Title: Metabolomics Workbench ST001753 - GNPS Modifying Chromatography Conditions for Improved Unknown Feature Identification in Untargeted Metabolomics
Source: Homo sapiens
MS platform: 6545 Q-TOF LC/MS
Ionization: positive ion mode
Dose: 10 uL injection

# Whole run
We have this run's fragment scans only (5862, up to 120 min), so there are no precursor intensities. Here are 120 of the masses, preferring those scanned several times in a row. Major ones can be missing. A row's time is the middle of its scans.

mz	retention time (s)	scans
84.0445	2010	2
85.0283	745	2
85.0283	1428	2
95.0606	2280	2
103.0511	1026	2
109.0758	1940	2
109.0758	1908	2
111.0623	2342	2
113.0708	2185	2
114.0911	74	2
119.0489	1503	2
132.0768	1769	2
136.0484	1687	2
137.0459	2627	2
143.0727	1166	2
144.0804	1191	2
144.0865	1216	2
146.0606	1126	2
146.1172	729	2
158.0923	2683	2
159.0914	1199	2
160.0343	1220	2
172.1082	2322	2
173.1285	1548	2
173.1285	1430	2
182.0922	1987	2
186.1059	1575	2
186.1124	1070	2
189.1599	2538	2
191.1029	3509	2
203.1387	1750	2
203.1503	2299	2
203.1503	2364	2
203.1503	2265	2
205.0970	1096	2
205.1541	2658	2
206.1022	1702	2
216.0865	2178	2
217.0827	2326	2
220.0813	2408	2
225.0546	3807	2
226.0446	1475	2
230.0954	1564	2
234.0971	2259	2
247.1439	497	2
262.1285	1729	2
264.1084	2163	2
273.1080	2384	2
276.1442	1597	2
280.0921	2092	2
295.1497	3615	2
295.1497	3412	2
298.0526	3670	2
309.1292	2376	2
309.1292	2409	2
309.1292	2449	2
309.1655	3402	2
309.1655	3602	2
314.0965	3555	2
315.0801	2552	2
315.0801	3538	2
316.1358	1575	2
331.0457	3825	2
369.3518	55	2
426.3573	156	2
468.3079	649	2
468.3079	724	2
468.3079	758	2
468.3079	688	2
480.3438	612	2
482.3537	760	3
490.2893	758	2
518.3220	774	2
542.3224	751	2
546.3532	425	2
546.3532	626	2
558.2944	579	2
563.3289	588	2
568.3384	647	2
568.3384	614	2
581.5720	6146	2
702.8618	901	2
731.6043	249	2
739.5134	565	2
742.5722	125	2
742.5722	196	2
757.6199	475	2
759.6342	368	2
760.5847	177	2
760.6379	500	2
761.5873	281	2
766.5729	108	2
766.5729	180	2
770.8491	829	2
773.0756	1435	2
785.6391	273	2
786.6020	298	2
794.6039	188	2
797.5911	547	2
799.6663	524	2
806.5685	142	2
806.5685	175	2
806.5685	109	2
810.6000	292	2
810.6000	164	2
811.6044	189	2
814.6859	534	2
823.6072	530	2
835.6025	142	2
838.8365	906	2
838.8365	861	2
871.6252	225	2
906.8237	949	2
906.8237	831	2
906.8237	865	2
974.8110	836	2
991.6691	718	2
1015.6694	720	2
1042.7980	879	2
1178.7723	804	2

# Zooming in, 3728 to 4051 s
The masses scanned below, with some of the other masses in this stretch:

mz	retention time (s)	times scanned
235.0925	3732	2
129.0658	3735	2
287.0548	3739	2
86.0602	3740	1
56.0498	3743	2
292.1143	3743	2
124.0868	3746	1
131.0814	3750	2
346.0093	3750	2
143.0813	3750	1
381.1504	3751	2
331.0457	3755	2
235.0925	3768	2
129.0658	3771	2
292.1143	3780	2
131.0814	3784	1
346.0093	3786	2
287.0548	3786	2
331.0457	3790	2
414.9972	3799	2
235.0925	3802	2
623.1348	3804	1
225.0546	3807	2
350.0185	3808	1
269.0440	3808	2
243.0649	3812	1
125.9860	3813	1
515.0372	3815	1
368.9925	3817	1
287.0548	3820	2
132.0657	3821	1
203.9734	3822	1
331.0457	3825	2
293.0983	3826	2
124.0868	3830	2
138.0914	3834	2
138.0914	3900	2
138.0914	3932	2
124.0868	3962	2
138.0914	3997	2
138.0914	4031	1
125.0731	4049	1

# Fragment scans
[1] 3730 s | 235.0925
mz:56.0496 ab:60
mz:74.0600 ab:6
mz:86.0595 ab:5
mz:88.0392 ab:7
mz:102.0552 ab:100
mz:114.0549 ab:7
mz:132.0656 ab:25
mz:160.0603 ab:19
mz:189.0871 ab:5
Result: Likely Ethylenediaminetriacetic acid, O=C(O)CNCCN(CC(=O)O)CC(=O)O (C8H14N2O6, [M+H]+). Estimated probability 0.70. Class: Carboxylic acids and derivatives.
Chance of each structure for C8H14N2O6 [M+H]+:
  0.70 Ethylenediaminetriacetic acid, O=C(O)CNCCN(CC(=O)O)CC(=O)O
  0.30 other
Peaks:
  56.0496: C3H6N+
  74.0600: C3H8NO+
  86.0595: C4H8NO+
  88.0392: C3H6NO2+
  102.0552: C4H8NO2+ (piece *CCNCC(=O)O)
  114.0549: C5H8NO2+
  132.0656: C5H10NO3+
  160.0603: C6H10NO4+ (piece *CCN(CC(=O)O)CC(=O)O)
  189.0871: C7H13N2O4+

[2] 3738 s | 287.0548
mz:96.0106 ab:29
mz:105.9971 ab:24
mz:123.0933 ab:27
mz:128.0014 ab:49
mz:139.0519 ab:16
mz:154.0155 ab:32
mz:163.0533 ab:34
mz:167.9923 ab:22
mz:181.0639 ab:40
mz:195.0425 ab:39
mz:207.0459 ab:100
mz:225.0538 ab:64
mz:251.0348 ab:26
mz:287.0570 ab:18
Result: Ion formula probably C15H11O6+.

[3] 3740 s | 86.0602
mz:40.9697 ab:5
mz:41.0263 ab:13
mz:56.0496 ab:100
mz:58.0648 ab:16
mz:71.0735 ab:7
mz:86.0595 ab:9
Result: Ion C4H8NO+, likely [M+H]+ of C4H7NO; structure open. Estimated probability 0.95.
Peaks:
  56.0496: C3H6N+
  58.0648: C3H8N+
  86.0595: C4H8NO+ precursor

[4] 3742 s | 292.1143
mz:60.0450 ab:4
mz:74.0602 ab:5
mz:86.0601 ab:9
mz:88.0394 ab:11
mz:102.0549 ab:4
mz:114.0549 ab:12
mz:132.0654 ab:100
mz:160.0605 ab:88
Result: Tentatively NC(=O)CN(CCN(CC(=O)O)CC(=O)O)CC(=O)O (C10H17N3O7, [M+H]+). Estimated probability 0.69.
Chance of each structure for C10H17N3O7 [M+H]+:
  0.69 NC(=O)CN(CCN(CC(=O)O)CC(=O)O)CC(=O)O
  0.31 other
Peaks:
  60.0450: C2H6NO+
  74.0602: C3H8NO+
  86.0601: C4H8NO+
  88.0394: C3H6NO2+
  102.0549: C4H8NO2+
  114.0549: C5H8NO2+
  132.0654: C5H10NO3+
  160.0605: C6H10NO4+

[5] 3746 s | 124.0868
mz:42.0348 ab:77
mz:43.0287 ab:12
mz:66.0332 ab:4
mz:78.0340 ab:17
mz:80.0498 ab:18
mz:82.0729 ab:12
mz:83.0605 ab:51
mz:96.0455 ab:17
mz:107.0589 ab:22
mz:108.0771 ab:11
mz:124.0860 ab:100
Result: Ion formula C6H10N3+; adduct and structure open. This scan alone may not settle the call.

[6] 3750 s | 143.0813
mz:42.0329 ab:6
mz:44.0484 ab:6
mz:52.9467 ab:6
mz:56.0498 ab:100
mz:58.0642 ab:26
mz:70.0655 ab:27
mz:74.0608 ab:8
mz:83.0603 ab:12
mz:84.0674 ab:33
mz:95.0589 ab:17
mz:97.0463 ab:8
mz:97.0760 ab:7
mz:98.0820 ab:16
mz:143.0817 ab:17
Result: Ion C6H11N2O2+, likely [M+H]+ of C6H10N2O2; structure open. Estimated probability 0.74.
Peaks:
  42.0329: C2H4N+
  56.0498: C3H6N+
  58.0642: C3H8N+
  70.0655: C4H8N+
  74.0608: C3H8NO+
  83.0603: C4H7N2+
  97.0760: C5H9N2+
  143.0817: C6H11N2O2+ precursor

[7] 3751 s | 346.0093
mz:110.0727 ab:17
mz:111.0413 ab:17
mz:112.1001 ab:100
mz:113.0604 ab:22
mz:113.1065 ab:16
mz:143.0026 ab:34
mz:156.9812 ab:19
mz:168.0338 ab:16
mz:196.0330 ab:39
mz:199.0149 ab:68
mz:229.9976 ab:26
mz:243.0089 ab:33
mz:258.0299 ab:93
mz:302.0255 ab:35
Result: Low-mass fragments fit 113.1065 C6H13N2+. No formula scored well. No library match.

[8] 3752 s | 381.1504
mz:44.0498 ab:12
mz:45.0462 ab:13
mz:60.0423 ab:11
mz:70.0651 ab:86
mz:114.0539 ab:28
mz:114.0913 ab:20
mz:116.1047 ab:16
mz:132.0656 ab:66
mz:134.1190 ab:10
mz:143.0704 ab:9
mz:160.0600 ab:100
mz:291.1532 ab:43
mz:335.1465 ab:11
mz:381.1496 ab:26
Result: Tentatively EGTA, O=C(O)CN(CCOCCOCCN(CC(=O)O)CC(=O)O)CC(=O)O (C14H24N2O10, [M+H]+). Estimated probability 0.53. Class: Carboxylic acids and derivatives.
Chance of each structure for C14H24N2O10 [M+H]+:
  0.53 EGTA, O=C(O)CN(CCOCCOCCN(CC(=O)O)CC(=O)O)CC(=O)O
  0.05 CCN(CC(=O)O)C(OCCOC(C(=O)O)N(CC)CC(=O)O)C(=O)O
  0.05 CC(OCCN(CC(=O)O)CC(=O)O)OCCN(CC(=O)O)CC(=O)O
  0.03 C=C(OO)N(CCOCCOCCN(CC(=O)O)CC(=O)O)C(=C)OO
  0.03 O=C(O)CN(CCN(CC(=O)OCCO)CC(=O)OCCO)CC(=O)O
  0.31 other
Peaks:
  44.0498: C2H6N+
  70.0651: C4H8N+
  114.0539: C5H8NO2+
  114.0913: C6H12NO+
  132.0656: C5H10NO3+
  143.0704: C7H11O3+
  160.0600: C6H10NO4+
  381.1496: C14H25N2O10+ precursor

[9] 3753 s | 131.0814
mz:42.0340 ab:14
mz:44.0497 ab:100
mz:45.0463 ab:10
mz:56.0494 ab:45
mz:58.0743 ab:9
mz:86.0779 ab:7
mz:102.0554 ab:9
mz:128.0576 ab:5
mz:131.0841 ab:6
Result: Ion C5H11N2O2+, likely [M+H]+ of C5H10N2O2; structure open. Estimated probability 0.96. Class: Carboxylic acids and derivatives.
Chance of each structure for C5H10N2O2 [M+H]+:
  0.33 2-imidazolidin-1-ylacetic acid, O=C(O)CN1CCNC1
  0.67 other
Peaks:
  42.0340: C2H4N+
  44.0497: C2H6N+
  56.0494: C3H6N+
  102.0554: C4H8NO2+

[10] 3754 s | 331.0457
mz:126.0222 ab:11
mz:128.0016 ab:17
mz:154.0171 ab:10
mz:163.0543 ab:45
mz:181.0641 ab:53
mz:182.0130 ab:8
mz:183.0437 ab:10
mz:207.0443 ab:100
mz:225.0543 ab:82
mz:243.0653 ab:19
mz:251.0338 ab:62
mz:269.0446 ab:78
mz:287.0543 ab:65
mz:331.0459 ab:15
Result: Likely calcium adduct ion: CaC10H15N2O8+. This scan alone may not settle the call. Estimated probability 0.76.

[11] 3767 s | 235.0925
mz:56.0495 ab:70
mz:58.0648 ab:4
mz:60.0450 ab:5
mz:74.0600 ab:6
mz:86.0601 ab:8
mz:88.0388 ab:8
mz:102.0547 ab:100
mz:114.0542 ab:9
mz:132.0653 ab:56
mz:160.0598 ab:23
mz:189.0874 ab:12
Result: Likely Ethylenediaminetriacetic acid, O=C(O)CNCCN(CC(=O)O)CC(=O)O (C8H14N2O6, [M+H]+). Estimated probability 0.70. Class: Carboxylic acids and derivatives.
Chance of each structure for C8H14N2O6 [M+H]+:
  0.70 Ethylenediaminetriacetic acid, O=C(O)CNCCN(CC(=O)O)CC(=O)O
  0.30 other
Peaks:
  56.0495: C3H6N+
  58.0648: C3H8N+
  60.0450: C2H6NO+
  74.0600: C3H8NO+
  86.0601: C4H8NO+
  88.0388: C3H6NO2+
  102.0547: C4H8NO2+ (piece *CCNCC(=O)O)
  114.0542: C5H8NO2+
  132.0653: C5H10NO3+
  160.0598: C6H10NO4+ (piece *CCN(CC(=O)O)CC(=O)O)
  189.0874: C7H13N2O4+

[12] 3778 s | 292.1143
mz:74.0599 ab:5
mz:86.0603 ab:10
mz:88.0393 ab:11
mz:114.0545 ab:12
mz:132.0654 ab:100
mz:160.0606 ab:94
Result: Tentatively NC(=O)CN(CCN(CC(=O)O)CC(=O)O)CC(=O)O (C10H17N3O7, [M+H]+). Estimated probability 0.69. Class: Carboxylic acids and derivatives.
Chance of each structure for C10H17N3O7 [M+H]+:
  0.69 NC(=O)CN(CCN(CC(=O)O)CC(=O)O)CC(=O)O
  0.31 other
Peaks:
  74.0599: C3H8NO+
  86.0603: C4H8NO+
  88.0393: C3H6NO2+
  114.0545: C5H8NO2+
  132.0654: C5H10NO3+
  160.0606: C6H10NO4+

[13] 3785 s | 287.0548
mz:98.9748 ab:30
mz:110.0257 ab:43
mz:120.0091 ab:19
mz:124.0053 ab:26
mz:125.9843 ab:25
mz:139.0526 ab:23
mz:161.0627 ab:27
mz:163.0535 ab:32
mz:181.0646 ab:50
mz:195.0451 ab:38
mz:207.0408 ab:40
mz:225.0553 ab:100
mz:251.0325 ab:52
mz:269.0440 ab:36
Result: Ion formula C15H11O6+; adduct and structure open. Much of the strong signal is not assigned to this ion.

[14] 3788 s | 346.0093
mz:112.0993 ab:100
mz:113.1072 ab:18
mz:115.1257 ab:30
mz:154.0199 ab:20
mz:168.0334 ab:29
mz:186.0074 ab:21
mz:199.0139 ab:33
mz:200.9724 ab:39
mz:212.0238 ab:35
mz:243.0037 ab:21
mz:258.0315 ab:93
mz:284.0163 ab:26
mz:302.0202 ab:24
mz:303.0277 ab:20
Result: Neutral losses: CO2 to 302.0202. Low-mass fragments fit 113.1072 C6H13N2+. No formula scored well. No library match.

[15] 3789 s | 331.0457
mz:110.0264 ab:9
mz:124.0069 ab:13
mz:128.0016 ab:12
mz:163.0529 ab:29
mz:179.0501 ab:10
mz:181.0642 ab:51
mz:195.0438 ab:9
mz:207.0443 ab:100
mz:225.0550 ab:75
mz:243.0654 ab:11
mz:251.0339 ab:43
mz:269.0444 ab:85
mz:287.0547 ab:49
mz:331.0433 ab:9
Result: Likely calcium adduct ion: CaC10H15N2O8+. Estimated probability 0.79.

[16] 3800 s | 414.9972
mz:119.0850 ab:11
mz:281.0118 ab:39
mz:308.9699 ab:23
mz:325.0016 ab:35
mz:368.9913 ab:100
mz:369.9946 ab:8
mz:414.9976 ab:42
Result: Neutral losses: CH2O2 to 368.9913. Low-mass fragments fit 119.0850 C9H11+. No formula scored well. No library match.

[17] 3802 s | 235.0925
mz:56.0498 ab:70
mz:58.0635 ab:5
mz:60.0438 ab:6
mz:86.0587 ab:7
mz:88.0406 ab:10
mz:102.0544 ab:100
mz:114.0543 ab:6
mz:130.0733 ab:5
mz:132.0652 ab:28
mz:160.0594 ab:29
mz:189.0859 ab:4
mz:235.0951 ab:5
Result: Likely Ethylenediaminetriacetic acid, O=C(O)CNCCN(CC(=O)O)CC(=O)O (C8H14N2O6, [M+H]+). Estimated probability 0.70. Class: Carboxylic acids and derivatives.
Chance of each structure for C8H14N2O6 [M+H]+:
  0.70 Ethylenediaminetriacetic acid, O=C(O)CNCCN(CC(=O)O)CC(=O)O
  0.30 other
Peaks:
  56.0498: C3H6N+
  60.0438: C2H6NO+
  102.0544: C4H8NO2+ (piece *CCNCC(=O)O)
  114.0543: C5H8NO2+
  132.0652: C5H10NO3+
  160.0594: C6H10NO4+ (piece *CCN(CC(=O)O)CC(=O)O)
  189.0859: C7H13N2O4+

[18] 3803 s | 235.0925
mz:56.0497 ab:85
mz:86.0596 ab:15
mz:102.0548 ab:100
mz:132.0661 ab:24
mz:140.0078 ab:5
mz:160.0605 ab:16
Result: Ion C8H15N2O6+, likely [M+H]+ of C8H14N2O6; structure open. Estimated probability 0.97. Class: Carboxylic acids and derivatives.
Chance of each structure for C8H14N2O6 [M+H]+:
  0.54 Ethylenediaminetriacetic acid, O=C(O)CNCCN(CC(=O)O)CC(=O)O
  0.46 other
Peaks:
  56.0497: C3H6N+
  86.0596: C4H8NO+
  102.0548: C4H8NO2+
  132.0661: C5H10NO3+
  160.0605: C6H10NO4+

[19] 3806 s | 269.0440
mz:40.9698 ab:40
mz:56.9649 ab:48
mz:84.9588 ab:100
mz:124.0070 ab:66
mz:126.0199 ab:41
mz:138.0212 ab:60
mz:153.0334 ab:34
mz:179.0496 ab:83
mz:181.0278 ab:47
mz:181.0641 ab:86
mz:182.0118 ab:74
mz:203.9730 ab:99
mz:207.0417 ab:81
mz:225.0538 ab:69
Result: Likely calcium adduct ion: CaC9H13N2O5+. Estimated probability 0.86.

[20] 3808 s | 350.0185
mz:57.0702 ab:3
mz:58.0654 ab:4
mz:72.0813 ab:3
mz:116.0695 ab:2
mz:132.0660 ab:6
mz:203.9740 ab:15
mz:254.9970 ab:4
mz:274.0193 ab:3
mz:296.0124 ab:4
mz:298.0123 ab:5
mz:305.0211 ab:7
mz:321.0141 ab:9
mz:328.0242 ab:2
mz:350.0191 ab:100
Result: Low-mass fragments fit 132.0660 C5H10NO3+, 72.0813 C4H10N+, 58.0654 C3H8N+, 57.0702 C4H9+. No formula scored well. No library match.

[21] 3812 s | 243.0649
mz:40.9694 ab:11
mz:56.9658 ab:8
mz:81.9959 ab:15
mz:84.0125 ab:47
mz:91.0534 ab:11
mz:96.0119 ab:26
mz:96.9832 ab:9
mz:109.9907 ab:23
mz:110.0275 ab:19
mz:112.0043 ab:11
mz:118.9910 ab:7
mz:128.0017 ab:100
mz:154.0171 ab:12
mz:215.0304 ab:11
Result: Likely calcium adduct ion: CaC8H15N2O4+. Estimated probability 0.84.

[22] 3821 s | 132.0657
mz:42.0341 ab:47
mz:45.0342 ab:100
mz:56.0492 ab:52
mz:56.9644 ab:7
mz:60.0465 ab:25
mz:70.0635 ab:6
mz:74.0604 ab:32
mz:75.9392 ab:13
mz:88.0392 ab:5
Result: Ion C5H10NO3+, likely [M+H]+ of C5H9NO3; structure open. Estimated probability 0.90.
Chance of each structure for C5H9NO3 [M+H]+:
  0.06 3-(2-hydroxyethyl)-1,3-oxazolidin-5-one, O=C1CN(CCO)CO1
  0.06 2-(1,3-oxazolidin-3-yl)acetic acid, O=C(O)CN1CCOC1
  0.88 other
Peaks:
  42.0341: C2H4N+
  45.0342: C2H5O+
  56.0492: C3H6N+
  74.0604: C3H8NO+
  88.0392: C3H6NO2+

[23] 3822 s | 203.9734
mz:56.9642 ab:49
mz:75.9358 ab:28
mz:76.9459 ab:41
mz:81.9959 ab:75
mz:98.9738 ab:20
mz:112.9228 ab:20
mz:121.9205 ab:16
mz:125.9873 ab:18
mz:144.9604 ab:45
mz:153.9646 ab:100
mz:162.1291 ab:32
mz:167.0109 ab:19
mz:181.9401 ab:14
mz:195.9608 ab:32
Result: Reads as inorganic or metal-containing ion. Estimated probability 0.65.

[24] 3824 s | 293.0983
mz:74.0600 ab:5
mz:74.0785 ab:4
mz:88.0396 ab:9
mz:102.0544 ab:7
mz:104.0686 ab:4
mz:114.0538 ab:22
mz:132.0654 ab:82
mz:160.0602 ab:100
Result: [M+H]+, C10H16N2O8, O=C(O)CN(CCN(CC(=O)O)CC(=O)O)CC(=O)O, EDTA [level 2]. Class: Carboxylic acids and derivatives.
Peaks:
  74.0600: C3H8NO+
  88.0396: C3H6NO2+
  102.0544: C4H8NO2+
  114.0538: C5H8NO2+
  132.0654: C5H10NO3+
  160.0602: C6H10NO4+ (piece *CCN(CC(=O)O)CC(=O)O)

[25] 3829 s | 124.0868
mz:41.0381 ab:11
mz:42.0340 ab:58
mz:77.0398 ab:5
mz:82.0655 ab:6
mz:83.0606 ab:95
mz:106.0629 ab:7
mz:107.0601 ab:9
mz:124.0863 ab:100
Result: Ion formula C6H10N3+; adduct and structure open. Estimated probability 1.00.
Peaks:
  41.0381: C3H5+
  42.0340: C2H4N+
  82.0655: C5H8N+
  83.0606: C4H7N2+
  107.0601: C6H7N2+
  124.0863: C6H10N3+ precursor

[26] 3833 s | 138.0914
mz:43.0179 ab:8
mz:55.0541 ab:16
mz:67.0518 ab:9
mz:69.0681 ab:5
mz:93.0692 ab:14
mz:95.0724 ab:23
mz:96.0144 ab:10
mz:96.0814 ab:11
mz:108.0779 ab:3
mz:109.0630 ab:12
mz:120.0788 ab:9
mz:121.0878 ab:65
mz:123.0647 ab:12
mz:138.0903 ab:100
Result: Ion C8H12NO+, likely [M+H]+ of C8H11NO; structure open. Estimated probability 0.71.
Chance of each structure:
  0.25 2,4,6-Trimethylpyridine 1-oxide, Cc1cc(C)[n+]([O-])c(C)c1 as [M+H]+
  0.13 1-hydroxy-2,4,5-trimethylpyridin-1-ium, Cc1cc(C)[n+](O)cc1C as [M]+
  0.09 1-hydroxy-2,3,6-trimethylpyridin-1-ium, Cc1ccc(C)[n+](O)c1C as [M]+
  0.07 1-hydroxy-2,3,4-trimethylpyridin-1-ium, Cc1cc[n+](O)c(C)c1C as [M]+
  0.04 2,3,5-trimethyl-1-oxidopyridin-1-ium, Cc1cc(C)c(C)[n+]([O-])c1 as [M+H]+
  0.42 other
Peaks:
  43.0179: C2H3O+
  55.0541: C4H7+
  93.0692: C7H9+
  96.0814: C6H10N+
  121.0878: C8H11N+•
  138.0903: C8H12NO+ precursor

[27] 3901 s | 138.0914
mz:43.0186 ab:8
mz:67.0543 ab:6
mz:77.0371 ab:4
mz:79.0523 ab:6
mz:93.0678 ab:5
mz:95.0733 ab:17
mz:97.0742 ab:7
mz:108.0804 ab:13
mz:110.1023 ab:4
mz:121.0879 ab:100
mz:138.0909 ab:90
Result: Ion C8H12NO+, likely [M+H]+ of C8H11NO; structure open. Estimated probability 0.73.
Chance of each structure:
  0.25 2,4,6-Trimethylpyridine 1-oxide, Cc1cc(C)[n+]([O-])c(C)c1 as [M+H]+
  0.13 1-hydroxy-2,4,5-trimethylpyridin-1-ium, Cc1cc(C)[n+](O)cc1C as [M]+
  0.09 1-hydroxy-2,3,6-trimethylpyridin-1-ium, Cc1ccc(C)[n+](O)c1C as [M]+
  0.07 1-hydroxy-2,3,4-trimethylpyridin-1-ium, Cc1cc[n+](O)c(C)c1C as [M]+
  0.04 2,3,5-trimethyl-1-oxidopyridin-1-ium, Cc1cc(C)c(C)[n+]([O-])c1 as [M+H]+
  0.42 other
Peaks:
  43.0186: C2H3O+
  67.0543: C5H7+
  108.0804: C7H10N+
  121.0879: C8H11N+•
  138.0909: C8H12NO+ precursor

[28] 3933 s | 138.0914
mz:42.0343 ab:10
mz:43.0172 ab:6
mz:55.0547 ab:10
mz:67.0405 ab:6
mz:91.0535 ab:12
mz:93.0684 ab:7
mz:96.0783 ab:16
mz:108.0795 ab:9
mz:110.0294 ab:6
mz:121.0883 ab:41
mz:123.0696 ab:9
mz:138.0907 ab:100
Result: Ion C8H12NO+, likely [M+H]+ of C8H11NO; structure open. Estimated probability 0.89.
Chance of each structure for C8H11NO [M+H]+:
  0.13 CC1=CCC(C=NO)=CC1
  0.07 N-(4,4-dimethylcyclohexa-2,5-dien-1-ylidene)hydroxylamine, CC1(C)C=CC(=NO)C=C1
  0.07 N-methyl-N-(2-methylphenyl)hydroxylamine, Cc1ccccc1N(C)O
  0.73 other
Peaks:
  42.0343: C2H4N+
  43.0172: C2H3O+
  55.0547: C4H7+
  91.0535: C7H7+
  121.0883: C8H11N+•
  138.0907: C8H12NO+ precursor

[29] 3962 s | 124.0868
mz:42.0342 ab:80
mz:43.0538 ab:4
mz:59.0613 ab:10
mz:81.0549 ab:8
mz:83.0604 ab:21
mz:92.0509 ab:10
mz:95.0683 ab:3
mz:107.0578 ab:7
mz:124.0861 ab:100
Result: Ion C6H10N3+, likely [M+H]+ of C6H9N3; structure open. This scan alone may not settle the call. Estimated probability 0.81.
Chance of each structure for C6H9N3 [M+H]+:
  0.28 2,4,6-trimethyl-1,3,5-triazine, Cc1nc(C)nc(C)n1
  0.72 other
Peaks:
  42.0342: C2H4N+
  43.0538: C3H7+
  83.0604: C4H7N2+
  124.0861: C6H10N3+ precursor

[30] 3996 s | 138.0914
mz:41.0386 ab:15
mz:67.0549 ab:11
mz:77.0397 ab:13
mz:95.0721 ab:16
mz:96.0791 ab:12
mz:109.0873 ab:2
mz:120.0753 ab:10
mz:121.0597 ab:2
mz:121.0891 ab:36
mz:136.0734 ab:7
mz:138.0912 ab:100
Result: Ion formula C8H12NO+; adduct and structure open. This scan alone may not settle the call. Estimated probability 0.98.
Chance of each structure for C8H12NO [M]+:
  0.08 1-hydroxy-3,4,5-trimethylpyridin-1-ium, Cc1c[n+](O)cc(C)c1C
  0.06 1-hydroxy-2,4,5-trimethylpyridin-1-ium, Cc1cc(C)[n+](O)cc1C
  0.05 1-hydroxy-2,4,6-trimethylpyridin-1-ium, Cc1cc(C)[n+](O)c(C)c1
  0.04 1-hydroxy-2,3,4-trimethylpyridin-1-ium, Cc1cc[n+](O)c(C)c1C
  0.77 other
Peaks:
  41.0386: C3H5+
  67.0549: C5H7+
  121.0891: C8H11N+•
  138.0912: C8H12NO+ precursor

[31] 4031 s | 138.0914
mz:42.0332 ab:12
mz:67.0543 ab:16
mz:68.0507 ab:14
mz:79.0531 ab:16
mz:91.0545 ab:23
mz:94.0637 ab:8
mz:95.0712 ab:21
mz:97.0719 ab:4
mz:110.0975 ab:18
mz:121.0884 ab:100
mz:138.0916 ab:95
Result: Ion formula C8H12NO+; adduct and structure open. This scan alone may not settle the call. Estimated probability 0.98.
Chance of each structure:
  0.08 2,4,6-Trimethylpyridine 1-oxide, Cc1cc(C)[n+]([O-])c(C)c1 as [M+H]+
  0.05 1-hydroxy-2,4,5-trimethylpyridin-1-ium, Cc1cc(C)[n+](O)cc1C as [M]+
  0.04 1-hydroxy-3,4,5-trimethylpyridin-1-ium, Cc1c[n+](O)cc(C)c1C as [M]+
  0.83 other
Peaks:
  42.0332: C2H4N+
  67.0543: C5H7+
  91.0545: C7H7+
  121.0884: C8H11N+•
  138.0916: C8H12NO+ precursor

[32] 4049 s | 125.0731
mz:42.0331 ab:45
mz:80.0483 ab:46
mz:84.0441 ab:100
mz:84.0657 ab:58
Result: No formula scored well. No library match.

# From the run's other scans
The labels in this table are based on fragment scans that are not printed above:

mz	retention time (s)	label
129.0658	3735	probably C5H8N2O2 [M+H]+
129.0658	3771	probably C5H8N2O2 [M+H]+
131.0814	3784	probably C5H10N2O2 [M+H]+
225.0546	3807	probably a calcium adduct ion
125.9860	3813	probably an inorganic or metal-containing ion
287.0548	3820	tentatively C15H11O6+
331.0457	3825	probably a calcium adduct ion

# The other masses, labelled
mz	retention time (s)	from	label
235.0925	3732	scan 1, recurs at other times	likely Ethylenediaminetriacetic acid, C8H14N2O6 [M+H]+ (perhaps background, or a peak's tail)
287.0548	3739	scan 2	tentatively C15H11O6+
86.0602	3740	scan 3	probably C4H7NO [M+H]+
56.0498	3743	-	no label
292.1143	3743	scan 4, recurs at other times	tentatively NC(=O)CN(CCN(CC(=O)O)CC(=O)O)CC(=O)O, C10H17N3O7 [M+H]+, usually a lab contaminant (perhaps background, or a peak's tail)
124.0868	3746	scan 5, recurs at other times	probably C6H10N3+ (perhaps background, or a peak's tail)
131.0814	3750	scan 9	probably C5H10N2O2 [M+H]+
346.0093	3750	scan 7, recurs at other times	no label (perhaps background, or a peak's tail)
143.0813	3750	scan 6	probably C6H10N2O2 [M+H]+
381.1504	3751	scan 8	tentatively EGTA, C14H24N2O10 [M+H]+, usually a lab contaminant
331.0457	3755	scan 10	probably a calcium adduct ion
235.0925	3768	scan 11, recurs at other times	likely Ethylenediaminetriacetic acid, C8H14N2O6 [M+H]+ (perhaps background, or a peak's tail)
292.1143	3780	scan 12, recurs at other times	tentatively NC(=O)CN(CCN(CC(=O)O)CC(=O)O)CC(=O)O, C10H17N3O7 [M+H]+, usually a lab contaminant (perhaps background, or a peak's tail)
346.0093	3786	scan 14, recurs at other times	no label (perhaps background, or a peak's tail)
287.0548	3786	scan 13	probably C15H11O6+ (the spectrum may be mixed)
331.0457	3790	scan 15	probably a calcium adduct ion
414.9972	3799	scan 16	no label
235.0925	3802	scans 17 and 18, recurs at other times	likely Ethylenediaminetriacetic acid, C8H14N2O6 [M+H]+ (perhaps background, or a peak's tail)
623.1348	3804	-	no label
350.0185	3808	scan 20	no label
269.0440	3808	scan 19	probably a calcium adduct ion
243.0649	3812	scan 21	probably a calcium adduct ion
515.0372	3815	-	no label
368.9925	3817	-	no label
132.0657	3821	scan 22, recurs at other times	probably C5H9NO3 [M+H]+ (perhaps background, or a peak's tail)
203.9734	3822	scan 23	probably an inorganic or metal-containing ion
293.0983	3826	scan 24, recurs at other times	putatively EDTA, C10H16N2O8 [M+H]+, usually a lab contaminant (perhaps background, or a peak's tail)
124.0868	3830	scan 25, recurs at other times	C6H10N3+ (perhaps background, or a peak's tail)
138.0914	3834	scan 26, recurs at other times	probably C8H11NO [M+H]+ (perhaps background, or a peak's tail)
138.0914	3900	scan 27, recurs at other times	probably C8H11NO [M+H]+ (perhaps background, or a peak's tail)
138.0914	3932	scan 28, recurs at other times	probably C8H11NO [M+H]+ (perhaps background, or a peak's tail)
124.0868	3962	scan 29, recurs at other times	probably C6H9N3 [M+H]+ (perhaps background, or a peak's tail)
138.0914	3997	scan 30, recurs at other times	probably C8H12NO+ (perhaps background, or a peak's tail)
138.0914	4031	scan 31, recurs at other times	probably C8H12NO+ (perhaps background, or a peak's tail)
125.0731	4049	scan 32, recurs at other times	no label (perhaps background, or a peak's tail)